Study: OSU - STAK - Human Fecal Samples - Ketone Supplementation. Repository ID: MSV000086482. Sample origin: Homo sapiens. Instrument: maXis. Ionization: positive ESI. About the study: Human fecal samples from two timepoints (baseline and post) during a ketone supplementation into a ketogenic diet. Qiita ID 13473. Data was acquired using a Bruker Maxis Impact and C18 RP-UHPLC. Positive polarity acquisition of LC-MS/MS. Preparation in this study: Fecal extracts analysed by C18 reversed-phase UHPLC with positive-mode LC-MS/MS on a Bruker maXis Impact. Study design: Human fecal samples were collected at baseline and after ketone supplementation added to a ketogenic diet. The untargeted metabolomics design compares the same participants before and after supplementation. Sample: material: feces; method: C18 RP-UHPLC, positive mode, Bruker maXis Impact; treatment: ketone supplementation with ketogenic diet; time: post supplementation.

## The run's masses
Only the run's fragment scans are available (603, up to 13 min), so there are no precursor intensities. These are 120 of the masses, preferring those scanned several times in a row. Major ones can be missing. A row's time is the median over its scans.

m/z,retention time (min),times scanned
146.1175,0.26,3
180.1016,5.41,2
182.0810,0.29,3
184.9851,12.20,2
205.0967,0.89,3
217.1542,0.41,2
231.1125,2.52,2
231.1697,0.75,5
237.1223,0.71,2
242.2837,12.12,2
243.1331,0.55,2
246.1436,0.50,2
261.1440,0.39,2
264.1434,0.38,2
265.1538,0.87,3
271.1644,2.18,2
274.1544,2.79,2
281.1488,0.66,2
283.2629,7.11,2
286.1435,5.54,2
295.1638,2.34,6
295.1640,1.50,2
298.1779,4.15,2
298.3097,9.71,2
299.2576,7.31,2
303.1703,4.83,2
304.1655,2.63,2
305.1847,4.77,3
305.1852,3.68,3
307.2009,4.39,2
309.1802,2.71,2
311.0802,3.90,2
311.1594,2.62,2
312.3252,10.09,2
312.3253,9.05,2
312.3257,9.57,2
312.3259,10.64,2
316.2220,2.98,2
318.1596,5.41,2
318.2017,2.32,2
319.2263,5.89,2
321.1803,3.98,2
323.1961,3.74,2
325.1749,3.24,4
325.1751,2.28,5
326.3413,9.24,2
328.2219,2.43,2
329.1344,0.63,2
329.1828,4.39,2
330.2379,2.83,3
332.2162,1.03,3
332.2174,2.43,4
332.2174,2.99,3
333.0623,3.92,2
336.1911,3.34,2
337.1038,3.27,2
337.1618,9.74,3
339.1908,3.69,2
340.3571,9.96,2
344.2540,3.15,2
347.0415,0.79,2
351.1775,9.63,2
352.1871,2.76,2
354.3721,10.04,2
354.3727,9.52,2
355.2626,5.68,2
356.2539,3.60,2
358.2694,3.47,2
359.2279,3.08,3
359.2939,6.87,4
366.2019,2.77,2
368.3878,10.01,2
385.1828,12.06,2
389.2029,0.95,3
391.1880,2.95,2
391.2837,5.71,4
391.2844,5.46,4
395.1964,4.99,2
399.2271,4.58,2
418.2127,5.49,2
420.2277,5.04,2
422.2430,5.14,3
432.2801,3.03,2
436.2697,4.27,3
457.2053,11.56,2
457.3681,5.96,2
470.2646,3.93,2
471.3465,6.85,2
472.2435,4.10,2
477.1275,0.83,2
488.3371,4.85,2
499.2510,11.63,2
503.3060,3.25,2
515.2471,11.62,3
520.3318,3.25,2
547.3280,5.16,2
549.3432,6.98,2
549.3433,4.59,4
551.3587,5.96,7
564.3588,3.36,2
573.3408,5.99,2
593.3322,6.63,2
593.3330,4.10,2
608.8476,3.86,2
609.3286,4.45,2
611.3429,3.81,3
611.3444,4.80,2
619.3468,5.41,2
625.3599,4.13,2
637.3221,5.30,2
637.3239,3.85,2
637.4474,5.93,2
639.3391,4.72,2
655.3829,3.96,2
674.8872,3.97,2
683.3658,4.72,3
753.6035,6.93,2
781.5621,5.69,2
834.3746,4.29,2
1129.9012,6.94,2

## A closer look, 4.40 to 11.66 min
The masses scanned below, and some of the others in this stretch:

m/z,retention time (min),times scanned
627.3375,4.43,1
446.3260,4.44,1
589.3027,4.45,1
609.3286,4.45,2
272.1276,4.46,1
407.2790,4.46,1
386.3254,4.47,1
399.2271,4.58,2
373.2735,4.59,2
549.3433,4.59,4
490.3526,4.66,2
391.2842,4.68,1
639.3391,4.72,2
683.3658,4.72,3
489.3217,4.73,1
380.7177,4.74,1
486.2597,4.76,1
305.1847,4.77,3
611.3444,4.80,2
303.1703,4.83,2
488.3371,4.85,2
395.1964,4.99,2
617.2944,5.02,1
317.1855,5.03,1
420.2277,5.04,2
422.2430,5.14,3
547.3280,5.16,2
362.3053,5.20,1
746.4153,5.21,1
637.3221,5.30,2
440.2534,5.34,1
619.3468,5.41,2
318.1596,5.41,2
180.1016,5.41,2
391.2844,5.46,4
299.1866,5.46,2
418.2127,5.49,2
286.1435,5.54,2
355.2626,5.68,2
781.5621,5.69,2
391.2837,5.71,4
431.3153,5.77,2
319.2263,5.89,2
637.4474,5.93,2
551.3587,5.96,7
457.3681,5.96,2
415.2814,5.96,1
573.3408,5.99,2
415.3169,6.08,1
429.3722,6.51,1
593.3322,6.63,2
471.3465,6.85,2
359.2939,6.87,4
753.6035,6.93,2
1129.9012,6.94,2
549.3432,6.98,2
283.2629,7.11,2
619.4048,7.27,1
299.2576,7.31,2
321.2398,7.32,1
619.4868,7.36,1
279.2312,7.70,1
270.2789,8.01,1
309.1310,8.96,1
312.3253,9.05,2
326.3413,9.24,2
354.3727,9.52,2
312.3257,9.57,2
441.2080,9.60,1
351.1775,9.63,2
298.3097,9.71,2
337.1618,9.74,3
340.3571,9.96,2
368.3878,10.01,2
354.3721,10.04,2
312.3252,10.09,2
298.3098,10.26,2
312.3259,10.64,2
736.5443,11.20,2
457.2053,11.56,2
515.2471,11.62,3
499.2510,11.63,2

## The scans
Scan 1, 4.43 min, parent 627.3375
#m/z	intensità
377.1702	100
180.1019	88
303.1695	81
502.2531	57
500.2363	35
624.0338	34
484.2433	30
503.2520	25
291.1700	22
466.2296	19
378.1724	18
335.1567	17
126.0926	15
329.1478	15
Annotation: Likely formula C33H46N4O8 ([M+H]+, ion C33H47N4O8+). Estimated probability 0.86. Likely class: Tetrapyrroles and derivatives. A better scan would help confirm this.
Assigned peaks:
  502.2531 = C26H36N3O7+
  484.2433 = C26H34N3O6+
  466.2296 = C23H34N2O8+•
  377.1702 = C19H25N2O6+
  335.1567 = C12H23N4O7+
  329.1478 = C15H23NO7+•
  303.1695 = C17H23N2O3+
  291.1700 = C16H23N2O3+
  180.1019 = C10H14NO2+

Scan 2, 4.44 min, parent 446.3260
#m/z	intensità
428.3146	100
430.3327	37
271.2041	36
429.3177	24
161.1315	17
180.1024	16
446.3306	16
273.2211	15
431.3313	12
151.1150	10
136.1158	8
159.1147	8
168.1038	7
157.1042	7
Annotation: Composition C27H44NO4+; not identified further. Estimated probability 0.98. Likely class: Steroids and steroid derivatives. A better scan would help confirm this.
Assigned peaks:
  446.3306 = precursor
  428.3146 = C27H42NO3+
  273.2211 = C19H29O+
  180.1024 = C10H14NO2+

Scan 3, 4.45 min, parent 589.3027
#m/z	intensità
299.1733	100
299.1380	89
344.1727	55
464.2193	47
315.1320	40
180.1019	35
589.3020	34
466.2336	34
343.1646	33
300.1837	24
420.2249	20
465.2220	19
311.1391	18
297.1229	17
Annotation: Ion formula probably C33H41N4O6+. Estimated probability 0.52. Likely class: Tetrapyrroles and derivatives.
Assigned peaks:
  589.3020 = precursor
  466.2336 = C26H32N3O5+
  464.2193 = C26H30N3O5+
  420.2249 = C22H32N2O6+•
  344.1727 = C19H24N2O4+•
  343.1646 = C19H23N2O4+
  311.1391 = C18H19N2O3+
  300.1837 = C18H24N2O2+•
  299.1733 = C15H25NO5+•
  299.1380 = C17H19N2O3+
  297.1229 = C17H17N2O3+
  180.1019 = C10H14NO2+
Structure candidates for C33H40N4O6 [M+H]+, most likely first:
  C=CC1=C(C)C(CC2=NC(=Cc3[nH]c(CC4NC(=O)C(C)=C4CC)c(C)c3CCC(=O)O)C(CCC(=O)O)=C2C)NC1=O (23%)
  Trapoxin B, O=C(CCCCCC1N=C(O)C2CCCN2C(=O)C(Cc2ccccc2)N=C(O)C(Cc2ccccc2)N=C1O)C1CO1 (4%)
  none of these (73%)

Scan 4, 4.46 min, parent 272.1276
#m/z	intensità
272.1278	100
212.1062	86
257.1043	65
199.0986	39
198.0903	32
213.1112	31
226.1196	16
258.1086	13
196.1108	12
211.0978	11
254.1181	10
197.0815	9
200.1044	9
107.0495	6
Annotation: Composition C16H18NO3+; not identified further. A better scan would help confirm this. Estimated probability 0.97.
Assigned peaks:
  272.1278 = precursor
  257.1043 = C15H15NO3+•
  254.1181 = C16H16NO2+
  212.1062 = C14H14NO+
  199.0986 = C13H13NO+•
  107.0495 = C7H7O+

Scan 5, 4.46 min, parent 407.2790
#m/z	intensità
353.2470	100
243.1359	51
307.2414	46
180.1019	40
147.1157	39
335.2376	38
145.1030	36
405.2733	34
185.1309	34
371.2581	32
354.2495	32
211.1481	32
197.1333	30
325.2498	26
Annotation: [M+H]+ of C24H38O5, probably 3-alpha-7-beta-12-keto, CC(CCC(=O)O)C1CCC2C3C(O)CC4CC(O)CCC4(C)C3CC(=O)C12C. Estimated probability 0.84. Likely class: Steroids and steroid derivatives.
Assigned peaks:
  371.2581 = C24H35O3+
  353.2470 = C24H33O2+
  335.2376 = C24H31O+
  307.2414 = C23H31+
  211.1481 = C16H19+
  197.1333 = C15H17+
Structure candidates for C24H38O5 [M+H]+, most likely first:
  3-alpha-7-beta-12-keto, CC(CCC(=O)O)C1CCC2C3C(O)CC4CC(O)CCC4(C)C3CC(=O)C12C (84%)
  CC(CCC(=O)O)C1CC(=O)C2C3CCC4CC(O)CCC4(C)C3CC(O)C12C (5%)
  none of these (11%)

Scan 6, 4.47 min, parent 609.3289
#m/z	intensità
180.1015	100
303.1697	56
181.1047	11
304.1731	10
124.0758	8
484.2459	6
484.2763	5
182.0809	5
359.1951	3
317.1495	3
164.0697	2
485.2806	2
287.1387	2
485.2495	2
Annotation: Comes out with scan 1, and together they fit one molecule, C33H46N4O8, as [M+H]+ there and [M+H-H2O]+ here. That would make the ion C33H45N4O7+.
Assigned peaks:
  303.1697 = C17H23N2O3+
  182.0809 = C9H12NO3+
  180.1015 = C10H14NO2+
  124.0758 = C7H10NO+

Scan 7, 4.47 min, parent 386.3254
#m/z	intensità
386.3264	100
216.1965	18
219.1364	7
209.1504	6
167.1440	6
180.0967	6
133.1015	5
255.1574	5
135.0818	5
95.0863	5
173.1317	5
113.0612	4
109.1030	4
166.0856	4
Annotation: Ion formula probably C22H44NO4+.

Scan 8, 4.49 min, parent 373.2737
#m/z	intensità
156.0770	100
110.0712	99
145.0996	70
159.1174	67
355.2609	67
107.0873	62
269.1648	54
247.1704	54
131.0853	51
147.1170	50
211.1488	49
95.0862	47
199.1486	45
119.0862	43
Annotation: Composition C24H37O3+; not identified further.

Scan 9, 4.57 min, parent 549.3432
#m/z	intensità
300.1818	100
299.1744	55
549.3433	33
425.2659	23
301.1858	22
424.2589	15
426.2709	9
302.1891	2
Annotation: Likely formula C32H44N4O4 ([M+H]+, ion C32H45N4O4+). Estimated probability 0.88. Likely class: Tetrapyrroles and derivatives. A better scan would help confirm this.
Assigned peaks:
  549.3433 = precursor
  425.2659 = C25H35N3O3+•
  424.2589 = C25H34N3O3+
  300.1818 = C18H24N2O2+•
  299.1744 = C18H23N2O2+

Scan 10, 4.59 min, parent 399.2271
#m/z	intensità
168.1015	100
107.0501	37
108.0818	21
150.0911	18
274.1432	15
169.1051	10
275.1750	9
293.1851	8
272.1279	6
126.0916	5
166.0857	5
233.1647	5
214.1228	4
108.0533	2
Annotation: Likely formula C23H30N2O4 ([M+H]+, ion C23H31N2O4+). Estimated probability 0.85.
Assigned peaks:
  293.1851 = C16H25N2O3+
  275.1750 = C16H23N2O2+
  274.1432 = C16H20NO3+
  272.1279 = C16H18NO3+
  233.1647 = C14H21N2O+
  168.1015 = C9H14NO2+
  166.0857 = C9H12NO2+
  150.0911 = C9H12NO+
  126.0916 = C7H12NO+
  108.0818 = C7H10N+
  107.0501 = C7H7O+

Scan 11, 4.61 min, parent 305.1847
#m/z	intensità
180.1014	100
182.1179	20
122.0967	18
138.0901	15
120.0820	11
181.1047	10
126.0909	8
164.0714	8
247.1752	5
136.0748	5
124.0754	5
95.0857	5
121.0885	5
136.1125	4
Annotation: Fragments with one fitting formula: 122.0967 C8H12N+. Candidate ion formulas, none certain: C17H25N2O3+ 0.16.

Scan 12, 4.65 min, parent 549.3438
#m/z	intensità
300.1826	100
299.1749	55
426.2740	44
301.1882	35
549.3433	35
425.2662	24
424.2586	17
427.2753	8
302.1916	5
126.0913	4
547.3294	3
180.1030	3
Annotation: Likely formula C32H44N4O4 ([M+H]+, ion C32H45N4O4+). Estimated probability 0.89. Likely class: Tetrapyrroles and derivatives. A better scan would help confirm this.
Assigned peaks:
  549.3433 = precursor
  426.2740 = C25H36N3O3+
  425.2662 = C25H35N3O3+•
  424.2586 = C25H34N3O3+
  300.1826 = C18H24N2O2+•
  299.1749 = C18H23N2O2+
  126.0913 = C7H12NO+

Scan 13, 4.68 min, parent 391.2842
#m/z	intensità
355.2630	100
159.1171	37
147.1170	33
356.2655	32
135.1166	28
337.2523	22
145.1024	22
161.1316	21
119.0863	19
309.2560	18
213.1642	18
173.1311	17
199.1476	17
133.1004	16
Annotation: Likely cholic acid, CC(CCC(=O)O)C1CCC2C3C(O)CC4CC(O)CCC4(C)C3CC(O)C12C or a close isomer (C24H40O5, [M+H-H2O]+). Estimated probability 0.73. Likely class: Steroids and steroid derivatives.
Assigned peaks:
  355.2630 = C24H35O2+
  337.2523 = C24H33O+
  213.1642 = C16H21+
  199.1476 = C15H19+
  161.1316 = C12H17+
  159.1171 = C12H15+
  147.1170 = C11H15+
  135.1166 = C10H15+
  133.1004 = C10H13+
  119.0863 = C9H11+
Structure candidates, most likely first:
  cholic acid, CC(CCC(=O)O)C1CCC2C3C(O)CC4CC(O)CCC4(C)C3CC(O)C12C as [M+H-H2O]+ (35%)
  CC(CCC(=O)O)C1CCC2C3CCC4CC(O)CCC4(C)C34OC4CC12C as [M+H]+ (4%)
  3beta-Hydroxy-11-oxo-5beta-cholan-24-oic Acid, CC(CCC(=O)O)C1CCC2C3CCC4CC(O)CCC4(C)C3C(=O)CC12C as [M+H]+ (4%)
  CC(CCC(=O)O)C1CCC2C3C(O)CC4CC(O)CCC4(C)C3C(O)CC12C as [M+H-H2O]+ (4%)
  3alpha,12alpha,15alpha-Trihydroxy-5beta-cholan-24-oic Acid, CC(CCC(=O)O)C1CC(O)C2C3CCC4CC(O)CCC4(C)C3CC(O)C12C as [M+H-H2O]+ (4%)
  none of these (49%)

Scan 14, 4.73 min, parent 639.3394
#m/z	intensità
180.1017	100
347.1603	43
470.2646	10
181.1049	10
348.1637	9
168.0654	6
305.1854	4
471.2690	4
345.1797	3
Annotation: Likely formula C34H46N4O8 ([M+H]+, ion C34H47N4O8+). Estimated probability 0.77. Likely class: Tetrapyrroles and derivatives.
Assigned peaks:
  470.2646 = C26H36N3O5+
  347.1603 = C18H23N2O5+
  305.1854 = C17H25N2O3+
  180.1017 = C10H14NO2+
  168.0654 = C8H10NO3+

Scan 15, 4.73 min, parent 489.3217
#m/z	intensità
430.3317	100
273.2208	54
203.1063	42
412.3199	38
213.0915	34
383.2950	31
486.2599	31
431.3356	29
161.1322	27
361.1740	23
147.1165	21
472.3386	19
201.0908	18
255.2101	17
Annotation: Fragments with one fitting formula: 161.1322 C12H17+, 147.1165 C11H15+.

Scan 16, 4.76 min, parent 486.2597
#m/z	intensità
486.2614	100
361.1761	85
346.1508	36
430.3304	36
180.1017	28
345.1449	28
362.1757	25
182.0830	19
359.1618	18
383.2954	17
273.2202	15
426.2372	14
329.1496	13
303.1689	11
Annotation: Likely formula C26H35N3O6 ([M+H]+, ion C26H36N3O6+). A better scan would help confirm this. Estimated probability 0.71.
Assigned peaks:
  486.2614 = precursor
  426.2372 = C24H32N3O4+
  362.1757 = C23H24NO3+
  361.1761 = C19H25N2O5+
  359.1618 = C19H23N2O5+
  346.1508 = C18H22N2O5+•
  345.1449 = C18H21N2O5+
  329.1496 = C18H21N2O4+
  303.1689 = C17H23N2O3+
  182.0830 = C12H10N2+•
  180.1017 = C10H14NO2+

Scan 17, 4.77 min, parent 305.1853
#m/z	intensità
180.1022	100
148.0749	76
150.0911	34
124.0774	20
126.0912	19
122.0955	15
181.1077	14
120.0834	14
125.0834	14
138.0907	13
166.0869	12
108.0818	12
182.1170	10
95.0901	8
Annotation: Ion formula probably C17H25N2O3+. Estimated probability 0.54.
Assigned peaks:
  182.1170 = C10H16NO2+
  180.1022 = C10H14NO2+
  166.0869 = C9H12NO2+
  150.0911 = C9H12NO+
  148.0749 = C9H10NO+
  138.0907 = C8H12NO+
  126.0912 = C7H12NO+
  108.0818 = C7H10N+
Structure candidates, most likely first:
  CC(=CC(C)C(=O)c1ccc(N(C)C)cc1)CCC(=O)NO as [M+H]+ (16%)
  trichostatic acid, CC(C=CC(=O)O)=CC(C)C(=O)c1ccc(N(C)C)cc1 as [M+NH4]+ (4%)
  CC(C=CC(O)NO)=CC(C)C(=O)c1ccc(N(C)C)cc1 as [M+H]+ (3%)
  none of these (77%)

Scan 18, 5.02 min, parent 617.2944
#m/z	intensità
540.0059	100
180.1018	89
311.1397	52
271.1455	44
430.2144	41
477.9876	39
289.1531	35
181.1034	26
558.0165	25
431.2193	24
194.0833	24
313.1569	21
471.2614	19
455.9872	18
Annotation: Ion formula probably C32H42N4NaO7+. The call may need more than this one scan. Estimated probability 0.61.
Assigned peaks:
  313.1569 = C21H22NaO+
  289.1531 = C14H22N2NaO3+
  194.0833 = C13H10N2+•
  180.1018 = C10H14NO2+

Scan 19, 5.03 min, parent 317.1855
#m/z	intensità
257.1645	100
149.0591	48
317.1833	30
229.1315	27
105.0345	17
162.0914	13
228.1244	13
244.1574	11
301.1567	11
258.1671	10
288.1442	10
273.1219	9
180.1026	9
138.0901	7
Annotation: Likely formula C18H24N2O3 ([M+H]+, ion C18H25N2O3+). A better scan would help confirm this. Estimated probability 0.91.
Assigned peaks:
  317.1833 = precursor
  257.1645 = C16H21N2O+
  244.1574 = C15H20N2O+•
  180.1026 = C10H14NO2+
  162.0914 = C10H12NO+
  149.0591 = C9H9O2+
  105.0345 = C7H5O+

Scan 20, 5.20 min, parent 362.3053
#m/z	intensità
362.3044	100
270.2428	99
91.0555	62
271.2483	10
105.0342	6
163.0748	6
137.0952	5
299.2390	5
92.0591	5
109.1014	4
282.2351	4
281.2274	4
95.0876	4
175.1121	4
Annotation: Composition C23H40NO2+; not identified further. A better scan would help confirm this. Estimated probability 0.98.
Assigned peaks:
  362.3044 = precursor
  270.2428 = C16H32NO2+
  163.0748 = C10H11O2+
  137.0952 = C9H13O+
  109.1014 = C8H13+
  105.0342 = C7H5O+

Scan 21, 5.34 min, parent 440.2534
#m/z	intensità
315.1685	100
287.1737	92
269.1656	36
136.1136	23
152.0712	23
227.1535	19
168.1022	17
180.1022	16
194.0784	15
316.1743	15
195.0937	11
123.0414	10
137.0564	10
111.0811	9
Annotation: Ion formula probably C25H34N3O4+. Another ion of the same compound would help confirm this.

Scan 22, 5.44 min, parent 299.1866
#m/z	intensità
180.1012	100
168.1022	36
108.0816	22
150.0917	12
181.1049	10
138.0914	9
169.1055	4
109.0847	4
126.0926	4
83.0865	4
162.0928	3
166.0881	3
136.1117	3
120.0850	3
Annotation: Fragments with one fitting formula: 150.0917 C9H12NO+, 138.0914 C8H12NO+, 108.0816 C7H10N+.

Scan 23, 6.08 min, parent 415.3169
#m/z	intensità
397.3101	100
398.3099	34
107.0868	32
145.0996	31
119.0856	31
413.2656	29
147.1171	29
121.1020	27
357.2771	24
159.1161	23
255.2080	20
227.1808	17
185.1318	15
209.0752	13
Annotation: Fragments with one fitting formula: 159.1161 C12H15+, 147.1171 C11H15+, 121.1020 C9H13+, 119.0856 C9H11+.

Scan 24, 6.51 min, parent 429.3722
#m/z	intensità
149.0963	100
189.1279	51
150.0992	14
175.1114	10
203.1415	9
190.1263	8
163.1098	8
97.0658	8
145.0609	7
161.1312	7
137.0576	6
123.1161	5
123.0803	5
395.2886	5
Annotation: Candidate ion formulas, none certain: C29H49O2+ 0.76. If C29H49O2+: assigned product ions: 189.1279 C13H17O+, 175.1114 C12H15O+, 149.0963 C10H13O+, 123.1161 C9H15+, 123.0803 C8H11O+, 97.0658 C6H9O+.

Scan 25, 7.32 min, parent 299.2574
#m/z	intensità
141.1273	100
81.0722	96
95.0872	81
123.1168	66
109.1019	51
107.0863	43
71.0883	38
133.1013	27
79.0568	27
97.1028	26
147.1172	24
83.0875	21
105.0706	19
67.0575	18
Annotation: Tentatively 10-Oxooctadecanoic acid, CCCCCCCCC(=O)CCCCCCCCC(=O)O (C18H34O3, [M+H]+). Estimated probability 0.65. Likely class: Fatty Acyls.
Assigned peaks:
  147.1172 = C11H15+
  141.1273 = C9H17O+
  133.1013 = C10H13+
  123.1168 = C9H15+
  109.1019 = C8H13+
  107.0863 = C8H11+
  105.0706 = C8H9+
Structure candidates for C18H34O3 [M+H]+, most likely first:
  10-Oxooctadecanoic acid, CCCCCCCCC(=O)CCCCCCCCC(=O)O (65%)
  none of these (35%)

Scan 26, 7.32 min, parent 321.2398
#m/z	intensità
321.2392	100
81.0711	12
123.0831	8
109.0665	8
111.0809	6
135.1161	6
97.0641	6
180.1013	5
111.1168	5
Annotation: Appears at about the same time as scan 25, and the two masses fit one molecule, C18H34O3, as [M+H]+ there and [M+Na]+ here. The ion is then C18H34NaO3+.

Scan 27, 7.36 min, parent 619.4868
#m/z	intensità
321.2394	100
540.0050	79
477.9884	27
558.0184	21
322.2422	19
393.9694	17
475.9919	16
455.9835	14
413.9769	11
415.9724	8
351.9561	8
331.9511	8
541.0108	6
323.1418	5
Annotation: Composition C36H68NaO6+; not identified further. Much of the strong signal is not assigned to this ion.

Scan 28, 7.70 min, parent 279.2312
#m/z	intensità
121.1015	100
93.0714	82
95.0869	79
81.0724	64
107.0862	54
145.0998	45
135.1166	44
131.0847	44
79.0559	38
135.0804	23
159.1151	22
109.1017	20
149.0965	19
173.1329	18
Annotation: Composition C18H31O2+; not identified further. A better scan would help confirm this.

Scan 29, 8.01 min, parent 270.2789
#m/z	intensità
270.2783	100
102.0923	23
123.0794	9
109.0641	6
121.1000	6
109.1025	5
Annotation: Ion formula probably C17H36NO+.

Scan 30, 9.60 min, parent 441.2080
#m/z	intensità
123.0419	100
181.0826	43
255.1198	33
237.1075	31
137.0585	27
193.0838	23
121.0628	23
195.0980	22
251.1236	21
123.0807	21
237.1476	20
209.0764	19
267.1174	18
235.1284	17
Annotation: Fragments with one fitting formula: 123.0807 C8H11O+.

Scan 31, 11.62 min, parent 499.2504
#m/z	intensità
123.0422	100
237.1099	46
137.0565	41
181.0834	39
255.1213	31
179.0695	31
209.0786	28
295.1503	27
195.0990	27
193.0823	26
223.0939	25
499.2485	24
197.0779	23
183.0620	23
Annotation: Candidate ion formulas, none certain: C23H40NaO10+ 0.22.

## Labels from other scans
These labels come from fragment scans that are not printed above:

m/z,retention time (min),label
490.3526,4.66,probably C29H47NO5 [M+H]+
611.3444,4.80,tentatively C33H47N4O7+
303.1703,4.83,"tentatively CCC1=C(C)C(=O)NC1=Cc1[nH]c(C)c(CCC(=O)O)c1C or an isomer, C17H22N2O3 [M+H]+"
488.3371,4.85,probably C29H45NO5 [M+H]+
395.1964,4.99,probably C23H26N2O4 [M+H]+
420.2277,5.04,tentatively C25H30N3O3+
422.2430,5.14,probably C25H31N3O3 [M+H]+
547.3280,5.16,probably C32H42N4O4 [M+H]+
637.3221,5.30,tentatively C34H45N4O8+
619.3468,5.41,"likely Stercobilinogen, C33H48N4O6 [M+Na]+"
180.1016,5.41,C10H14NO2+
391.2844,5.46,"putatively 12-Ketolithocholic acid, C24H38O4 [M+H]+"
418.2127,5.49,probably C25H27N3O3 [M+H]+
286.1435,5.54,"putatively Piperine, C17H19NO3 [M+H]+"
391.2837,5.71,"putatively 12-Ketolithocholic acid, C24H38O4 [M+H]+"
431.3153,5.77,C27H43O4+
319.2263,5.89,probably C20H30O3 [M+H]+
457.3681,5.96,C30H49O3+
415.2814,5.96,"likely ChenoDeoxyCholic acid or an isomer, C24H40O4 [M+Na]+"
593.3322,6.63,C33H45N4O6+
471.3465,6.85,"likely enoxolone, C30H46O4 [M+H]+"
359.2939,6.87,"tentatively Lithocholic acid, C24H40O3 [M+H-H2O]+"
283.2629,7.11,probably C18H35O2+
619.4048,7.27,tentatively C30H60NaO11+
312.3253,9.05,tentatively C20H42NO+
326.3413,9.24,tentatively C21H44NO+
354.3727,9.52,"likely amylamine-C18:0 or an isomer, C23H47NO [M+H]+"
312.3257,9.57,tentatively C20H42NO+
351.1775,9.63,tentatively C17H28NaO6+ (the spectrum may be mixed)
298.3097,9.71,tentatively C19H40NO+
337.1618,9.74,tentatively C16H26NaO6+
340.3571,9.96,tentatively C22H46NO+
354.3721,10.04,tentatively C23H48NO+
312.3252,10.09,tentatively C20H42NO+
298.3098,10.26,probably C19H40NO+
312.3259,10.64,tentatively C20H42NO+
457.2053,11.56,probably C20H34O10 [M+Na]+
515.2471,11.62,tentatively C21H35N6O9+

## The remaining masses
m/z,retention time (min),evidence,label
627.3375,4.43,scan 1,probably C33H46N4O8 [M+H]+
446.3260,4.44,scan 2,probably C27H44NO4+
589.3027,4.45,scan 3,tentatively C33H41N4O6+
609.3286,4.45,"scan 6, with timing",probably [M+H-H2O]+ of the molecule that gives 627.3375 (C33H46N4O8)
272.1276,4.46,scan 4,probably C16H18NO3+
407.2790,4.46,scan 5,"likely 3-alpha-7-beta-12-keto, C24H38O5 [M+H]+"
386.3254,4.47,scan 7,tentatively C22H44NO4+
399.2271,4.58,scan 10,probably C23H30N2O4 [M+H]+
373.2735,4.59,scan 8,probably C24H37O3+
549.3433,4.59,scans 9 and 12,probably C32H44N4O4 [M+H]+
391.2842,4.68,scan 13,"likely cholic acid or an isomer, C24H40O5 [M+H-H2O]+"
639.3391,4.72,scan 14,probably C34H46N4O8 [M+H]+
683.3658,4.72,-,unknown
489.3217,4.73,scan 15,unknown
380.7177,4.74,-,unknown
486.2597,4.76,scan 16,probably C26H35N3O6 [M+H]+
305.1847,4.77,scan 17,tentatively C17H25N2O3+
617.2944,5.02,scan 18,tentatively C32H42N4NaO7+
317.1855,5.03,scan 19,probably C18H24N2O3 [M+H]+
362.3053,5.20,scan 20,probably C23H40NO2+
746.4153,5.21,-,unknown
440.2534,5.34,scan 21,tentatively C25H34N3O4+
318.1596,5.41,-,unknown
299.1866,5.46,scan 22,unknown
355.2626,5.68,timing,probably [M+H-2H2O]+ of the molecule that gives 391.2837 (putatively 12-Ketolithocholic acid)
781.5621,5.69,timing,probably [2M+H]+ of the molecule that gives 391.2837 (putatively 12-Ketolithocholic acid)
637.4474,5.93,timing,probably [2M+H]+ of the molecule that gives 319.2263 (C20H30O3)
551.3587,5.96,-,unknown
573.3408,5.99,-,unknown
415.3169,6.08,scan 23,unknown
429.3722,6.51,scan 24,unknown
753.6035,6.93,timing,probably [2M+H]+ of the molecule that gives 359.2939 (tentatively Lithocholic acid)
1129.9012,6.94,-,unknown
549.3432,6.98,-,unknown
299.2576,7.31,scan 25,"tentatively 10-Oxooctadecanoic acid, C18H34O3 [M+H]+"
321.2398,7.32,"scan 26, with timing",probably [M+Na]+ of the molecule that gives 299.2576 (tentatively 10-Oxooctadecanoic acid)
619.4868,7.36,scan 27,probably C36H68NaO6+ (the spectrum may be mixed)
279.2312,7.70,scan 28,probably C18H31O2+
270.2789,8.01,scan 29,tentatively C17H36NO+
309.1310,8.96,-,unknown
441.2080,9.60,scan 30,unknown
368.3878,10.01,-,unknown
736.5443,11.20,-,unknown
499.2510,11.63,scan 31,unknown

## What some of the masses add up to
- At 4.43 min, 2 masses probably come from one molecule, C33H46N4O8: 627.3375 [M+H]+ and 609.3286 [M+H-H2O]+.
- At 5.71 min, 3 masses probably come from one molecule, putatively 12-Ketolithocholic acid (C24H38O4): 391.2837 [M+H]+, 355.2626 [M+H-2H2O]+ and 781.5621 [2M+H]+.
- At 5.89 min, 2 masses probably come from one molecule, C20H30O3: 319.2263 [M+H]+ and 637.4474 [2M+H]+.
- At 6.87 min, 2 masses probably come from one molecule, tentatively Lithocholic acid (C24H40O3): 359.2939 [M+H-H2O]+ and 753.6035 [2M+H]+.
- At 7.31 min, 2 masses probably come from one molecule, tentatively 10-Oxooctadecanoic acid (C18H34O3): 299.2576 [M+H]+ and 321.2398 [M+Na]+.